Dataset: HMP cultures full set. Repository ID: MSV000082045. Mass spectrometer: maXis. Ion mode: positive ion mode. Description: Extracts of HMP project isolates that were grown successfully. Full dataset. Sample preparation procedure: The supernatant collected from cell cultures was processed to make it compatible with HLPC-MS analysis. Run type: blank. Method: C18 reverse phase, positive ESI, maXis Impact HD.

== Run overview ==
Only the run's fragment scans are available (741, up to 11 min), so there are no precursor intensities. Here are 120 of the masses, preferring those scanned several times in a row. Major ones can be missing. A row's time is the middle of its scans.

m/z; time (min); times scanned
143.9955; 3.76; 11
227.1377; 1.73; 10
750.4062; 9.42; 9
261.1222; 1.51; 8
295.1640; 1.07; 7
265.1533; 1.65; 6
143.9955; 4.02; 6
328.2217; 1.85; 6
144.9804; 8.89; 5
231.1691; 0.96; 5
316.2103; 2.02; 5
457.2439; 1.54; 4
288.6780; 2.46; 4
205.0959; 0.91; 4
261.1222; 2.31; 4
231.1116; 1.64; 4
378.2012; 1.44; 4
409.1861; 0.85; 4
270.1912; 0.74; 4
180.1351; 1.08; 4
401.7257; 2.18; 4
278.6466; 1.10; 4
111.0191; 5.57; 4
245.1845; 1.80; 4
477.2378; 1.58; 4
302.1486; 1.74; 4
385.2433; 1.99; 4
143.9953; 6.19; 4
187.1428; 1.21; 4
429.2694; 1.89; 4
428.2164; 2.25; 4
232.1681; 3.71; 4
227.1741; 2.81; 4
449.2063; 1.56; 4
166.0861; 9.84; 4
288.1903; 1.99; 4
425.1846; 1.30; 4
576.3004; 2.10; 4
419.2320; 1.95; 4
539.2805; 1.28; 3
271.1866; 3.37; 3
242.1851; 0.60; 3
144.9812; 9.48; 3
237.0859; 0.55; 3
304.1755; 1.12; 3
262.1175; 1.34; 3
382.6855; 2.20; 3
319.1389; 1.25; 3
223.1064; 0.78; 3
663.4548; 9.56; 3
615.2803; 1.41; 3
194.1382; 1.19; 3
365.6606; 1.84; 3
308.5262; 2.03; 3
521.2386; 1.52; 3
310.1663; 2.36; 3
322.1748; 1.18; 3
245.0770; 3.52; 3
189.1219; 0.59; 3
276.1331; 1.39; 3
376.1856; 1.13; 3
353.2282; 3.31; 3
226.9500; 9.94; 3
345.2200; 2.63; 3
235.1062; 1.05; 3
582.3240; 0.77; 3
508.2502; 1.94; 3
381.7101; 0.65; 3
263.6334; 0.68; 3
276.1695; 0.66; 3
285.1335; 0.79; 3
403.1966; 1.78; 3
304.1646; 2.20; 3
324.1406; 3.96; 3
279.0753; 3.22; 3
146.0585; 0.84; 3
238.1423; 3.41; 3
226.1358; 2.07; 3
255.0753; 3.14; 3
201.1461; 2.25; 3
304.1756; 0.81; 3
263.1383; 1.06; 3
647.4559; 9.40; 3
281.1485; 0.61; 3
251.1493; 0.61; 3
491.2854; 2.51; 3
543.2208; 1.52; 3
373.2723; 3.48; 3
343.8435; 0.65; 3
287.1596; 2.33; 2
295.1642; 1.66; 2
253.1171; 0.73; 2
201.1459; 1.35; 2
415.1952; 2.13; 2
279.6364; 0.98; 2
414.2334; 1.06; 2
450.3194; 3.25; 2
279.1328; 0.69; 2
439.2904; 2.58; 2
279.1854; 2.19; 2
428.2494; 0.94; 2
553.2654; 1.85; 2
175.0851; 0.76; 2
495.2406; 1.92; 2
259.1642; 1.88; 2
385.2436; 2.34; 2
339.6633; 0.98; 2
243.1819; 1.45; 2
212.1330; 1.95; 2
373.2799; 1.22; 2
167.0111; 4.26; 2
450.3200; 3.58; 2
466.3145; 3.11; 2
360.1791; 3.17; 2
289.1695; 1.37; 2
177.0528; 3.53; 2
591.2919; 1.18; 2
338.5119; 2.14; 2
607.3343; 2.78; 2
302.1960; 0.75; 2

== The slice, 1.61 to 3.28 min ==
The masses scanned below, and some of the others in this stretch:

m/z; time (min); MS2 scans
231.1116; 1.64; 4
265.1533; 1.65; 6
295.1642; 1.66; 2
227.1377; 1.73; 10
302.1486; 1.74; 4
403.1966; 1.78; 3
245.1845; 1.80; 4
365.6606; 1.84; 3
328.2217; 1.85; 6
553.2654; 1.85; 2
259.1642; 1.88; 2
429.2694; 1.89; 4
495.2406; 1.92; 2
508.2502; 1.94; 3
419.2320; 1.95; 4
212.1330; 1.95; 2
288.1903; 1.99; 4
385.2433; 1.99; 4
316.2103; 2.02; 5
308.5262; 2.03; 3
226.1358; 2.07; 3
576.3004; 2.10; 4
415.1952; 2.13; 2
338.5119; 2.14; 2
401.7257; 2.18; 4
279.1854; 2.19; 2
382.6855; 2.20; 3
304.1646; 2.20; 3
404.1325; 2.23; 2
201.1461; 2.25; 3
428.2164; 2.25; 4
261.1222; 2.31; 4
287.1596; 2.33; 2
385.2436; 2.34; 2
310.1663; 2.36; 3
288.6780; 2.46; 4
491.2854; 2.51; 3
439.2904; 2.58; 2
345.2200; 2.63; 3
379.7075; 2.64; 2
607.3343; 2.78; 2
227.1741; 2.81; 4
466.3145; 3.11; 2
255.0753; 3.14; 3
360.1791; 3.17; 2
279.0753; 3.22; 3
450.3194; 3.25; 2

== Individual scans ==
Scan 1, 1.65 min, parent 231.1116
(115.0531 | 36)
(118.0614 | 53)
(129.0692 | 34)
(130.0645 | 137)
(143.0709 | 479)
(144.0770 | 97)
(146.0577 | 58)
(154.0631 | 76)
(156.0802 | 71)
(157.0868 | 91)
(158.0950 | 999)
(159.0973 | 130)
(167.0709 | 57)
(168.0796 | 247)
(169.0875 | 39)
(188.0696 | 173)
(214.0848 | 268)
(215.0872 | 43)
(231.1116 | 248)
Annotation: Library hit: Tetrahydroharman-3-carboxylic acid; C13H14N2O2; [M+H]+; CC1NC(C(=O)O)Cc2c1[nH]c1ccccc21.
Peak assignments:
  m/z 115.0531 C9H7+ (C4H8N2O2 lost)
  m/z 130.0645 C9H8N+ indolylmethyl (quinolinium)
  m/z 143.0709 C10H9N+•
  m/z 146.0577 C9H8NO+ (C4H7NO lost)
  m/z 154.0631 C11H8N+ (C2H7NO2 lost)
  m/z 156.0802 C11H10N+ (C2H5NO2 lost)
  m/z 158.0950 C11H12N+ (C2H3NO2 lost)
  m/z 168.0796 C12H10N+ (CH5NO2 lost)
  m/z 188.0696 C11H10NO2+ (C2H5N lost)
  m/z 214.0848 C13H12NO2+ (NH3 lost)
  m/z 231.1116 precursor

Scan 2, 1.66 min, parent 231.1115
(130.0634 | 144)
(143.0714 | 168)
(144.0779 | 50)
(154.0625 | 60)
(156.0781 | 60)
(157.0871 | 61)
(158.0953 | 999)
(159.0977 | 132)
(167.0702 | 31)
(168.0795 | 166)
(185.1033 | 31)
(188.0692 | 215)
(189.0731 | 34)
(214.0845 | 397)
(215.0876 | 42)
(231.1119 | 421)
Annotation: [M+H]+ of Tetrahydroharman-3-carboxylic acid (C13H14N2O2); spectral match. c1cccc2c3c([nH]c12)C(C)NC(C(=O)O)C3.
Peak assignments:
  m/z 130.0634 C9H8N+ indolylmethyl (quinolinium)
  m/z 143.0714 C10H9N+•
  m/z 154.0625 C11H8N+ (C2H7NO2 lost)
  m/z 158.0953 C11H12N+ (C2H3NO2 lost)
  m/z 168.0795 C12H10N+ (CH5NO2 lost)
  m/z 188.0692 C11H10NO2+ (C2H5N lost)
  m/z 214.0845 C13H12NO2+ (NH3 lost)
  m/z 231.1119 precursor

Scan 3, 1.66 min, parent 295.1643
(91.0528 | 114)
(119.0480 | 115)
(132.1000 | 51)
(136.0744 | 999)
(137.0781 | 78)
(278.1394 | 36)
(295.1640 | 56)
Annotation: H-Tyr-Leu-OH, CC(C)CC(NC(=O)C(N)Cc1ccc(O)cc1)C(=O)O or a close isomer (C15H22N2O4, [M+H]+).
Structure candidates for C15H22N2O4 [M+H]+, most likely first:
  H-Tyr-Leu-OH, CC(C)CC(NC(=O)C(N)Cc1ccc(O)cc1)C(=O)O: 40%
  H-Tyr-Ile-OH, CCC(C)C(NC(=O)C(N)Cc1ccc(O)cc1)C(=O)O: 9%
  other: 51%
Peak assignments:
  m/z 91.0528 C7H7+
  m/z 119.0480 C8H7O+ (C7H16N2O3 lost)
  m/z 132.1000 C6H14NO2+ (C9H9NO2 lost)
  m/z 136.0744 C8H10NO+ (C7H13NO3 lost)
  m/z 295.1640 precursor

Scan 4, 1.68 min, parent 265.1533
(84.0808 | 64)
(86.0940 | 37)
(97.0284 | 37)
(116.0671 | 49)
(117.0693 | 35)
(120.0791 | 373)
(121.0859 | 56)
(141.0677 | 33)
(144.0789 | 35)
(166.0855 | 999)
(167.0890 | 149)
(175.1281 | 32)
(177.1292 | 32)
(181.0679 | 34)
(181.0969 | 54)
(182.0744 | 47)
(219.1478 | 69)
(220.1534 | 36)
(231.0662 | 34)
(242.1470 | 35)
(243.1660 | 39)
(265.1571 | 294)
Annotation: C14H21N2O3+; most likely C14H20N2O3 as [M+H]+. No structure assigned.
Peak assignments:
  m/z 84.0808 C5H10N+ (C9H11NO3 lost)
  m/z 121.0859 C5H13O3+ (C9H8N2 lost)
  m/z 166.0855 C9H12NO2+ (C5H9NO lost)
  m/z 219.1478 C13H19N2O+ (CH2O2 lost)

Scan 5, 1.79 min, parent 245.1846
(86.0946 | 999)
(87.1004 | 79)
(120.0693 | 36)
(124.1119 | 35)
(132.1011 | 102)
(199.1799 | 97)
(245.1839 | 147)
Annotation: C12H25N2O3+; most likely C12H24N2O3 as [M+H]+. No structure assigned.
Structure candidates for C12H24N2O3 [M+H]+, most likely first:
  Leucylleucine, CC(C)CC(N)C(=O)NC(CC(C)C)C(=O)O: 10%
  other: 90%
Peak assignments:
  m/z 86.0946 C5H12N+ (C7H13NO3 lost)
  m/z 132.1011 C6H14NO2+ (C6H11NO lost)
  m/z 199.1799 C11H23N2O+ (CH2O2 lost)
  m/z 245.1839 precursor

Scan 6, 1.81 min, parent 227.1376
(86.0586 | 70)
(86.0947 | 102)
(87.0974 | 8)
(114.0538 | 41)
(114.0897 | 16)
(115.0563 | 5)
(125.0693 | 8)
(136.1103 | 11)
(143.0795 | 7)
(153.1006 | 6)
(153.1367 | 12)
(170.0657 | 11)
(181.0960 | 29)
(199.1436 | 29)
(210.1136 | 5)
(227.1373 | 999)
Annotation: Tentative: cyclo(L-Leu-L-4-Hyp) (C11H18N2O3, [M+H]+), CC(C)CC1NC(=O)C2CC(O)CN2C1=O, or a close isomer.
Peak assignments:
  m/z 86.0586 C4H8NO+ (C7H11NO2 lost)
  m/z 86.0947 C5H12N+ (C6H7NO3 lost)
  m/z 114.0538 C5H8NO2+ (C6H11NO lost)
  m/z 114.0897 C6H12NO+ (C5H7NO2 lost)
  m/z 136.1103 C9H14N+ (C2H5NO3 lost)
  m/z 143.0795 C6H11N2O2+ (C5H8O lost)
  m/z 153.1367 C9H17N2+ (C2H2O3 lost)
  m/z 199.1436 C10H19N2O2+ (CO lost)
  m/z 227.1373 precursor

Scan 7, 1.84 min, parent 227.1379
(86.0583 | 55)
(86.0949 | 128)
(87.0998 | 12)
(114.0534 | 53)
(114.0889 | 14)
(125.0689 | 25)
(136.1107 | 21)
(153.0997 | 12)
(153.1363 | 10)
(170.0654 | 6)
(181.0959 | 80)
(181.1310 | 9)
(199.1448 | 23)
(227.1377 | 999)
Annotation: The ion is C11H19N2O3+.
Peak assignments:
  m/z 86.0583 C4H8NO+ (C7H11NO2 lost)
  m/z 86.0949 C5H12N+ (C6H7NO3 lost)
  m/z 114.0534 C5H8NO2+ (C6H11NO lost)
  m/z 125.0689 C6H9N2O+ (C5H10O2 lost)
  m/z 136.1107 C9H14N+ (C2H5NO3 lost)
  m/z 153.0997 C8H13N2O+ (C3H6O2 lost)
  m/z 153.1363 C9H17N2+ (C2H2O3 lost)
  m/z 181.0959 C9H13N2O2+ (C2H6O lost)
  m/z 181.1310 C10H17N2O+ (CH2O2 lost)
  m/z 227.1377 precursor

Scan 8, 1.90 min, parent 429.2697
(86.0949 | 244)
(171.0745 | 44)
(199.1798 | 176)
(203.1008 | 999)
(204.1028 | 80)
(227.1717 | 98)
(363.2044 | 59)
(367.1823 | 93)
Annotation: C20H37N4O6+; most likely C20H36N4O6 as [M+H]+. No structure assigned.
Peak assignments:
  m/z 86.0949 C5H12N+
  m/z 171.0745 C7H11N2O3+
  m/z 199.1798 C11H23N2O+
  m/z 203.1008 C8H15N2O4+
  m/z 227.1717 C12H23N2O2+

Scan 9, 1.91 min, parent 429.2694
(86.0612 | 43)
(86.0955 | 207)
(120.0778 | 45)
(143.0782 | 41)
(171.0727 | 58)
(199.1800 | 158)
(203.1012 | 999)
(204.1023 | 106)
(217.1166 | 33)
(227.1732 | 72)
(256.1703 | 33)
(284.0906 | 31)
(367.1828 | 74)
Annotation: C20H37N4O6+; most likely C20H36N4O6 as [M+H]+. No structure assigned.
Peak assignments:
  m/z 86.0955 C5H12N+
  m/z 199.1800 C11H23N2O+
  m/z 203.1012 C8H15N2O4+
  m/z 227.1732 C12H23N2O2+

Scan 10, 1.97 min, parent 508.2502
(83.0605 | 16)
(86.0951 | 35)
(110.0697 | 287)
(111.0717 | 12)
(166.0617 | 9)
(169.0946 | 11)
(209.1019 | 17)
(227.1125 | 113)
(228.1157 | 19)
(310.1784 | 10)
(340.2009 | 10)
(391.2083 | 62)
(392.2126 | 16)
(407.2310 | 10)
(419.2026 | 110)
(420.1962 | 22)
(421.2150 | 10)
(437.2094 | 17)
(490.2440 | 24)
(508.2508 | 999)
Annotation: C22H34N7O7+; most likely C22H33N7O7 as [M+H]+. No structure assigned.
Structure candidates for C22H33N7O7 [M+H]+, most likely first:
  CCC(C)C(NC(=O)CNC(=O)C1CCC(=O)N1)C(=O)NC(Cc1cnc[nH]1)C(=O)NC(C)C(=O)O (in silico): 21%
  other: 79%
Peak assignments:
  m/z 83.0605 C4H7N2+
  m/z 86.0951 C5H12N+
  m/z 110.0697 C5H8N3+
  m/z 209.1019 C9H13N4O2+
  m/z 227.1125 C9H15N4O3+
  m/z 420.1962 C18H26N7O5+ (C4H8O2 lost)
  m/z 437.2094 C19H29N6O6+ (C3H5NO lost)
  m/z 508.2508 precursor

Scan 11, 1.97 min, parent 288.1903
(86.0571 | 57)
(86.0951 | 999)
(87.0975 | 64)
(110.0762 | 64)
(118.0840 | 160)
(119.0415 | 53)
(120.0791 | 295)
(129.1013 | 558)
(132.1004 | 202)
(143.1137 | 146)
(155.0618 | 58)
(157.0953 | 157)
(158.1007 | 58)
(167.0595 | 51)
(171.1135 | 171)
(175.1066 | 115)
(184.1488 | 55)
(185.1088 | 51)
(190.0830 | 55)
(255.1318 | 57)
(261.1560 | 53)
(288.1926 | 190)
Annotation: C13H26N3O4+; most likely C13H25N3O4 as [M+H]+. No structure assigned.
Structure candidates for C13H25N3O4 [M+H]+, most likely first:
  Gly-Val-Leu, CC(C)CC(NC(=O)C(NC(=O)CN)C(C)C)C(=O)O: 10%
  Gly-Leu-Val, CC(C)CC(NC(=O)CN)C(=O)NC(C(=O)O)C(C)C: 8%
  Leu-Gly-Val, CC(C)CC(N)C(=O)NCC(=O)NC(C(=O)O)C(C)C: 7%
  Gly-Ile-Val, CCC(C)C(NC(=O)CN)C(=O)NC(C(=O)O)C(C)C: 6%
  Gly-Val-Ile, CCC(C)C(NC(=O)C(NC(=O)CN)C(C)C)C(=O)O: 5%
  other: 64%
Peak assignments:
  m/z 86.0951 C5H12N+
  m/z 118.0840 C5H12NO2+ (C8H14N2O2 lost)
  m/z 129.1013 C6H13N2O+ (C7H13NO3 lost)
  m/z 132.1004 C6H14NO2+ (C7H12N2O2 lost)
  m/z 157.0953 C7H13N2O2+ (C6H13NO2 lost)
  m/z 175.1066 C7H15N2O3+ (C6H11NO lost)

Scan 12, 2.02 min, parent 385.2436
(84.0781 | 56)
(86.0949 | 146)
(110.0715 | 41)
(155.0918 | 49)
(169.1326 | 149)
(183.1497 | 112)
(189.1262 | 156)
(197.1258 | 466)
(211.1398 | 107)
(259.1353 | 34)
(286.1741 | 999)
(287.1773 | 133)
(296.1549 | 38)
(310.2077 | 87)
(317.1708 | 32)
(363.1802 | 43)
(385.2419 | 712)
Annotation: C18H33N4O5+; most likely C18H32N4O5 as [M+H]+. No structure assigned.
Structure candidates for C18H32N4O5 [M+H]+, most likely first:
  CC(C)CC(NC(=O)C1CCCN1C(=O)C(N)C(C)C)C(=O)NCC(=O)O (in silico): 15%
  CCC(C)C(NC(=O)C1CCCN1C(=O)C(N)C(C)C)C(=O)NCC(=O)O (in silico): 4%
  other: 81%
Peak assignments:
  m/z 86.0949 C5H12N+
  m/z 155.0918 C6H11N4O+
  m/z 169.1326 C9H17N2O+
  m/z 189.1262 C13H17O+ (C5H16N4O4 lost)
  m/z 197.1258 C10H17N2O2+ (C8H16N2O3 lost)
  m/z 286.1741 C13H24N3O4+ (C5H9NO lost)
  m/z 310.2077 C16H28N3O3+ (C2H5NO2 lost)
  m/z 385.2419 precursor

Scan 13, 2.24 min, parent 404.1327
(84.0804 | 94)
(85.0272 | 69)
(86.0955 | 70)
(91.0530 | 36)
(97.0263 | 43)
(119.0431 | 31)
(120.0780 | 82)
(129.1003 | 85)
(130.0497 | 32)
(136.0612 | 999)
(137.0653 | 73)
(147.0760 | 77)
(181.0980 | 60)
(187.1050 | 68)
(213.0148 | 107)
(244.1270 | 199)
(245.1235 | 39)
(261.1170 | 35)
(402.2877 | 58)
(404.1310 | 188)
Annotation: C14H23N5O7P+; most likely C14H22N5O7P as [M+H]+. No structure assigned. Likely class: Purine nucleotides.
Peak assignments:
  m/z 84.0804 C5H10N+
  m/z 85.0272 C4H5O2+
  m/z 86.0955 C5H12N+
  m/z 129.1003 C6H13N2O+
  m/z 147.0760 C5H11N2O3+
  m/z 181.0980 C7H18O3P+
  m/z 187.1050 C8H15N2O3+
  m/z 404.1310 precursor

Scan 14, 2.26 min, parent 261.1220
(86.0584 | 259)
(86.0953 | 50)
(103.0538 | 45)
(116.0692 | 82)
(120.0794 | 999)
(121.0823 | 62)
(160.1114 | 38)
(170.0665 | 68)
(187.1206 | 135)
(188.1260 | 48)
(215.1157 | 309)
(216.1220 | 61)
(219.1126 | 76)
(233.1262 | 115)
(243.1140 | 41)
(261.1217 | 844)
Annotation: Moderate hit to cyclo(-L-Phe-D-6-Hyp), O=C1C(Cc2ccccc2)NC(=O)C2(O)CCCN12; C14H16N2O3 as [M+H]+. The formula is firmer than the structure.
Peak assignments:
  m/z 86.0584 C4H8NO+ (C10H9NO2 lost)
  m/z 103.0538 C8H7+ (C6H10N2O3 lost)
  m/z 160.1114 C11H14N+ (C3H3NO3 lost)
  m/z 187.1206 C12H15N2+ (C2H2O3 lost)
  m/z 215.1157 C13H15N2O+ (CH2O2 lost)
  m/z 261.1217 precursor

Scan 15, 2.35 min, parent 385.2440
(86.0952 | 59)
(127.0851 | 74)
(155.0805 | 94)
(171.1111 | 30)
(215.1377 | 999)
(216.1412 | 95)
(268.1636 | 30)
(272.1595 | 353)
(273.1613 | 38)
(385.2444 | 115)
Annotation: C18H33N4O5+; most likely C18H32N4O5 as [M+H]+. No structure assigned.
Structure candidates for C18H32N4O5 [M+H]+, most likely first:
  CCC(C)C(N)C(=O)NCC(=O)N1CCCC1C(=O)NC(C(=O)O)C(C)C (in silico): 11%
  CC(C)CC(N)C(=O)NCC(=O)N1CCCC1C(=O)NC(C(=O)O)C(C)C (in silico): 11%
  other: 78%
Peak assignments:
  m/z 86.0952 C5H12N+
  m/z 127.0851 C6H11N2O+
  m/z 155.0805 C7H11N2O2+
  m/z 215.1377 C10H19N2O3+ (C8H14N2O2 lost)
  m/z 385.2444 precursor

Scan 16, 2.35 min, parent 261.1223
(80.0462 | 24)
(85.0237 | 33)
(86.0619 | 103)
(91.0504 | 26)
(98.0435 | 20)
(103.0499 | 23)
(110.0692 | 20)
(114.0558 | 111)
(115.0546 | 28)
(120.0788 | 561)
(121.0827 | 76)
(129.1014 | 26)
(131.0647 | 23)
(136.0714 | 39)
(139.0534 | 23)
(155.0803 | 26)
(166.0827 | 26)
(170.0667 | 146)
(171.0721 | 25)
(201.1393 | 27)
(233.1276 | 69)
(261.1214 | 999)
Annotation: C14H17N2O3+; most likely C14H16N2O3 as [M+H]+. No structure assigned. Likely class: Carboxylic acids and derivatives.
Structure candidates for C14H16N2O3 [M+H]+, most likely first:
  cyclo(Phe-4-Hyp), O=C1C(Cc2ccccc2)N=C(O)C2CC(O)CN12: 21%
  cyclo(-L-Phe-D-6-Hyp), O=C1C(Cc2ccccc2)N=C(O)C2(O)CCCN12: 5%
  other: 74%
Peak assignments:
  m/z 91.0504 C2H7N2O2+ (C12H10O lost)
  m/z 103.0499 C3H7N2O2+ (C11H10O lost)
  m/z 129.1014 C6H13N2O+ (C8H4O2 lost)
  m/z 139.0534 C11H7+ (C3H10N2O3 lost)
  m/z 155.0803 C7H11N2O2+ (C7H6O lost)
  m/z 170.0667 C7H10N2O3+•
  m/z 233.1276 C13H17N2O2+ (CO lost)
  m/z 261.1214 precursor

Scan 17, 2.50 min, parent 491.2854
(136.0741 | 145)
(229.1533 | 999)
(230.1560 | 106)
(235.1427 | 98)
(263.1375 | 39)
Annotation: The ion is C25H39N4O6+.
Peak assignments:
  m/z 136.0741 C8H10NO+
  m/z 229.1533 C11H21N2O3+
  m/z 235.1427 C13H19N2O2+

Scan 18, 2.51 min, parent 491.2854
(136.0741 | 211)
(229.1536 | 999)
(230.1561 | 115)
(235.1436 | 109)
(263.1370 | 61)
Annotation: The ion is C25H39N4O6+.
Peak assignments:
  m/z 136.0741 C8H10NO+
  m/z 229.1536 C11H21N2O3+
  m/z 235.1436 C13H19N2O2+
  m/z 263.1370 C14H19N2O3+

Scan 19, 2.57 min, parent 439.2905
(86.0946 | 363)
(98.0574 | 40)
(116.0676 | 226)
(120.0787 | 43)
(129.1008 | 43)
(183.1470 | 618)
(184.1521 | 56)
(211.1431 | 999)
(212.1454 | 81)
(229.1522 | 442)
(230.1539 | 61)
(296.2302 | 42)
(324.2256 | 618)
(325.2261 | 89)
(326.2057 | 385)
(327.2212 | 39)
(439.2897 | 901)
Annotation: C22H39N4O5+; most likely C22H38N4O5 as [M+H]+. No structure assigned.
Structure candidates for C22H38N4O5 [M+H]+, most likely first:
  CC(C)CC(N)C(=O)N1CCCC1C(=O)NC(CC(C)C)C(=O)N1CCCC1C(=O)O (in silico): 7%
  CCC(C)C(N)C(=O)N1CCCC1C(=O)NC(CC(C)C)C(=O)N1CCCC1C(=O)O (in silico): 4%
  CCC(C)C(NC(=O)C1CCCN1C(=O)C(N)CC(C)C)C(=O)N1CCCC1C(=O)O (in silico): 3%
  other: 86%
Peak assignments:
  m/z 86.0946 C5H12N+
  m/z 129.1008 C6H13N2O+
  m/z 183.1470 C10H19N2O+
  m/z 211.1431 C11H19N2O2+
  m/z 229.1522 C11H21N2O3+
  m/z 296.2302 C16H30N3O2+ (C6H9NO3 lost)
  m/z 324.2256 C17H30N3O3+ (C5H9NO2 lost)
  m/z 439.2897 precursor

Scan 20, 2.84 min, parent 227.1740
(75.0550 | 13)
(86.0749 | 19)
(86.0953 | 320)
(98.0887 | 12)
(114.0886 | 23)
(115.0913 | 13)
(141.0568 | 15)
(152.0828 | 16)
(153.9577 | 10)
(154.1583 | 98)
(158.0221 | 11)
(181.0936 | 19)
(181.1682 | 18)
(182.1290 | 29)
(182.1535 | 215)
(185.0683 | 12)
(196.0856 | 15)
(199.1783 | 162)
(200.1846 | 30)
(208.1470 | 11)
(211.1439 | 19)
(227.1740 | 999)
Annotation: C12H23N2O2+; most likely C12H22N2O2 as [M+H]+. No structure assigned. Likely class: Carboxylic acids and derivatives.
Structure candidates for C12H22N2O2 [M+H]+, most likely first:
  Cyclo(L-leucyl-leucyl), CC(C)CC1NC(=O)C(CC(C)C)NC1=O: 51%
  Cyclo-(Leu-Ile), CCC(C)C1N=C(O)C(CC(C)C)N=C1O: 4%
  other: 45%
Peak assignments:
  m/z 86.0953 C5H12N+ (C7H11NO2 lost)
  m/z 154.1583 C10H20N+ (C2H3NO2 lost)
  m/z 181.1682 C11H21N2+ (CH2O2 lost)
  m/z 182.1535 C11H20NO+ (CH3NO lost)
  m/z 199.1783 C11H23N2O+ (CO lost)
  m/z 227.1740 precursor

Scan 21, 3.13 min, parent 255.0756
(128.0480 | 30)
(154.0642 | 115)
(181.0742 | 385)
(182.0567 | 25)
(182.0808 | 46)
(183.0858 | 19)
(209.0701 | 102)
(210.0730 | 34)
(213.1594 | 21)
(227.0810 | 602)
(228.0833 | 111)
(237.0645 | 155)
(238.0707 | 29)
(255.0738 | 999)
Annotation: The ion is C14H11N2O3+.
Peak assignments:
  m/z 128.0480 C9H6N+ (C5H5NO3 lost)
  m/z 154.0642 C11H8N+ (C3H3NO3 lost)
  m/z 181.0742 C12H9N2+ (C2H2O3 lost)
  m/z 209.0701 C13H9N2O+ (CH2O2 lost)
  m/z 227.0810 C13H11N2O2+ (CO lost)
  m/z 237.0645 C14H9N2O2+ (H2O lost)
  m/z 255.0738 precursor

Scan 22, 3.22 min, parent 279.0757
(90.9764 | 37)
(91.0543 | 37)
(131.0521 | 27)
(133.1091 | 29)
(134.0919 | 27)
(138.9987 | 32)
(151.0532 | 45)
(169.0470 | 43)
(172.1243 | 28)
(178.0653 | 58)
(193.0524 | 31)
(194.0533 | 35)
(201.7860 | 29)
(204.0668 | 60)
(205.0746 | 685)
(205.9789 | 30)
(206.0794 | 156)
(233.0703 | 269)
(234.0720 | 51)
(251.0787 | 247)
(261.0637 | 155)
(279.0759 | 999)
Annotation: C16H11N2O3+; most likely C16H10N2O3 as [M+H]+. No structure assigned.
Structure candidates for C16H10N2O3 [M+H]+, most likely first:
  1-(furan-3-yl)-9H-pyrido[3,4-b]indole-3-carboxylic acid, O=C(O)c1cc2c([nH]c3ccccc32)c(-c2ccoc2)n1: 34%
  Dehydroxymethylflazine, O=C(O)c1cc2c([nH]c3ccccc32)c(-c2ccco2)n1: 8%
  11-oxo-5,10-dihydroindolo[3,2-b]quinoline-9-carboxylic acid, O=C(O)c1cccc2c1[nH]c1c(=O)c3ccccc3[nH]c12: 5%
  O=C(O)c1ccnc2cc(-c3cc4ccccc4o3)[nH]c12: 4%
  other: 49%
Peak assignments:
  m/z 151.0532 C12H7+ (C4H4N2O3 lost)
  m/z 205.0746 C14H9N2+ (C2H2O3 lost)
  m/z 233.0703 C15H9N2O+ (CH2O2 lost)
  m/z 251.0787 C15H11N2O2+ (CO lost)
  m/z 261.0637 C16H9N2O2+ (H2O lost)
  m/z 279.0759 precursor

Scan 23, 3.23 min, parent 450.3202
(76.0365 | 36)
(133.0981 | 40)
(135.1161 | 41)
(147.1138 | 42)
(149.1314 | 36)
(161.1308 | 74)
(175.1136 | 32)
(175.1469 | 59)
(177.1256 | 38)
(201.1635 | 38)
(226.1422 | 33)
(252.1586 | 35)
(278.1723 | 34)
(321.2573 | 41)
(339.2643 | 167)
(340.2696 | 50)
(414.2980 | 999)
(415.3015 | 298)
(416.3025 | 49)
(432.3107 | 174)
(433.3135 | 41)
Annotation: Tentative: Glycoursodeoxycholic acid (C26H43NO5, [M+H]+), CC(CCC(=O)NCC(=O)O)C1CCC2C3C(O)CC4CC(O)CCC4(C)C3CCC12C, or a close isomer. Alternative with the same formula: Glycohyodeoxycholic acid (CC(CCC(=O)NCC(=O)O)C1CCC2C3CC(O)C4CC(O)CCC4(C)C3CCC12C).
Peak assignments:
  m/z 135.1161 C10H15+
  m/z 161.1308 C12H17+
  m/z 175.1469 C13H19+
  m/z 177.1256 C12H17O+
  m/z 252.1586 C14H22NO3+ (C12H22O2 lost)
  m/z 339.2643 C24H35O+
  m/z 414.2980 C26H40NO3+ (2 H2O lost)

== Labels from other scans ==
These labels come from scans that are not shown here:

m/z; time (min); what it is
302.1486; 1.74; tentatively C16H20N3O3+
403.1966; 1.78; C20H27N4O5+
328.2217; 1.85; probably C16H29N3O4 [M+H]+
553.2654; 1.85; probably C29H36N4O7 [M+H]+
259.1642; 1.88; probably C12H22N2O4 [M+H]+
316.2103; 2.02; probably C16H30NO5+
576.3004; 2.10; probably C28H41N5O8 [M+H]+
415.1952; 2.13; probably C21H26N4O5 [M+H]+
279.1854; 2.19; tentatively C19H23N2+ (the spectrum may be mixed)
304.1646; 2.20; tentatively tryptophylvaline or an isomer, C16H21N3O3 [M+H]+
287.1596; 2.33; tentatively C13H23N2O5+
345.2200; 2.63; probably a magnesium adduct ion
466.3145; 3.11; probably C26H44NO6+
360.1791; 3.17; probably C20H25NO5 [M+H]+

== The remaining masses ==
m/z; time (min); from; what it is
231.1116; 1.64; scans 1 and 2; putatively Tetrahydroharman-3-carboxylic acid, C13H14N2O2 [M+H]+
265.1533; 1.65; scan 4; probably C14H20N2O3 [M+H]+
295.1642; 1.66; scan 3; H-Tyr-Leu-OH or an isomer, C15H22N2O4 [M+H]+
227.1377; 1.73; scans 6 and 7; tentatively cyclo(L-Leu-L-4-Hyp) or an isomer, C11H18N2O3 [M+H]+
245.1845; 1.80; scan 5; probably C12H24N2O3 [M+H]+
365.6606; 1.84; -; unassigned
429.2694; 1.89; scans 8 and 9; probably C20H36N4O6 [M+H]+
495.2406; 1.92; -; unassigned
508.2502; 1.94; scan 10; probably C22H33N7O7 [M+H]+
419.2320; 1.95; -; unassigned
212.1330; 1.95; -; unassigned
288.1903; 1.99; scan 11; probably C13H25N3O4 [M+H]+
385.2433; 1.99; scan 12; probably C18H32N4O5 [M+H]+
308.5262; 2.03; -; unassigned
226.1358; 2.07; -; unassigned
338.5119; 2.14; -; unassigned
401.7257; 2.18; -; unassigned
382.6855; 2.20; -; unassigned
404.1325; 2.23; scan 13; probably C14H22N5O7P [M+H]+
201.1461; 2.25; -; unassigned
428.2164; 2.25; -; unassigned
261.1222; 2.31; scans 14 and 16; tentatively cyclo(-L-Phe-D-6-Hyp) or an isomer, C14H16N2O3 [M+H]+
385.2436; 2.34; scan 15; probably C18H32N4O5 [M+H]+
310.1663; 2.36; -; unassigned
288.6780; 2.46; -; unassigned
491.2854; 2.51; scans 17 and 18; C25H39N4O6+
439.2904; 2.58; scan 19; probably C22H38N4O5 [M+H]+
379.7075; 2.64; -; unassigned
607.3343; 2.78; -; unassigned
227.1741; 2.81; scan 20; probably C12H22N2O2 [M+H]+
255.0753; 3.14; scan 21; C14H11N2O3+
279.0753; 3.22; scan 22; probably C16H10N2O3 [M+H]+
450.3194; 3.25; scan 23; tentatively Glycoursodeoxycholic acid or an isomer, C26H43NO5 [M+H]+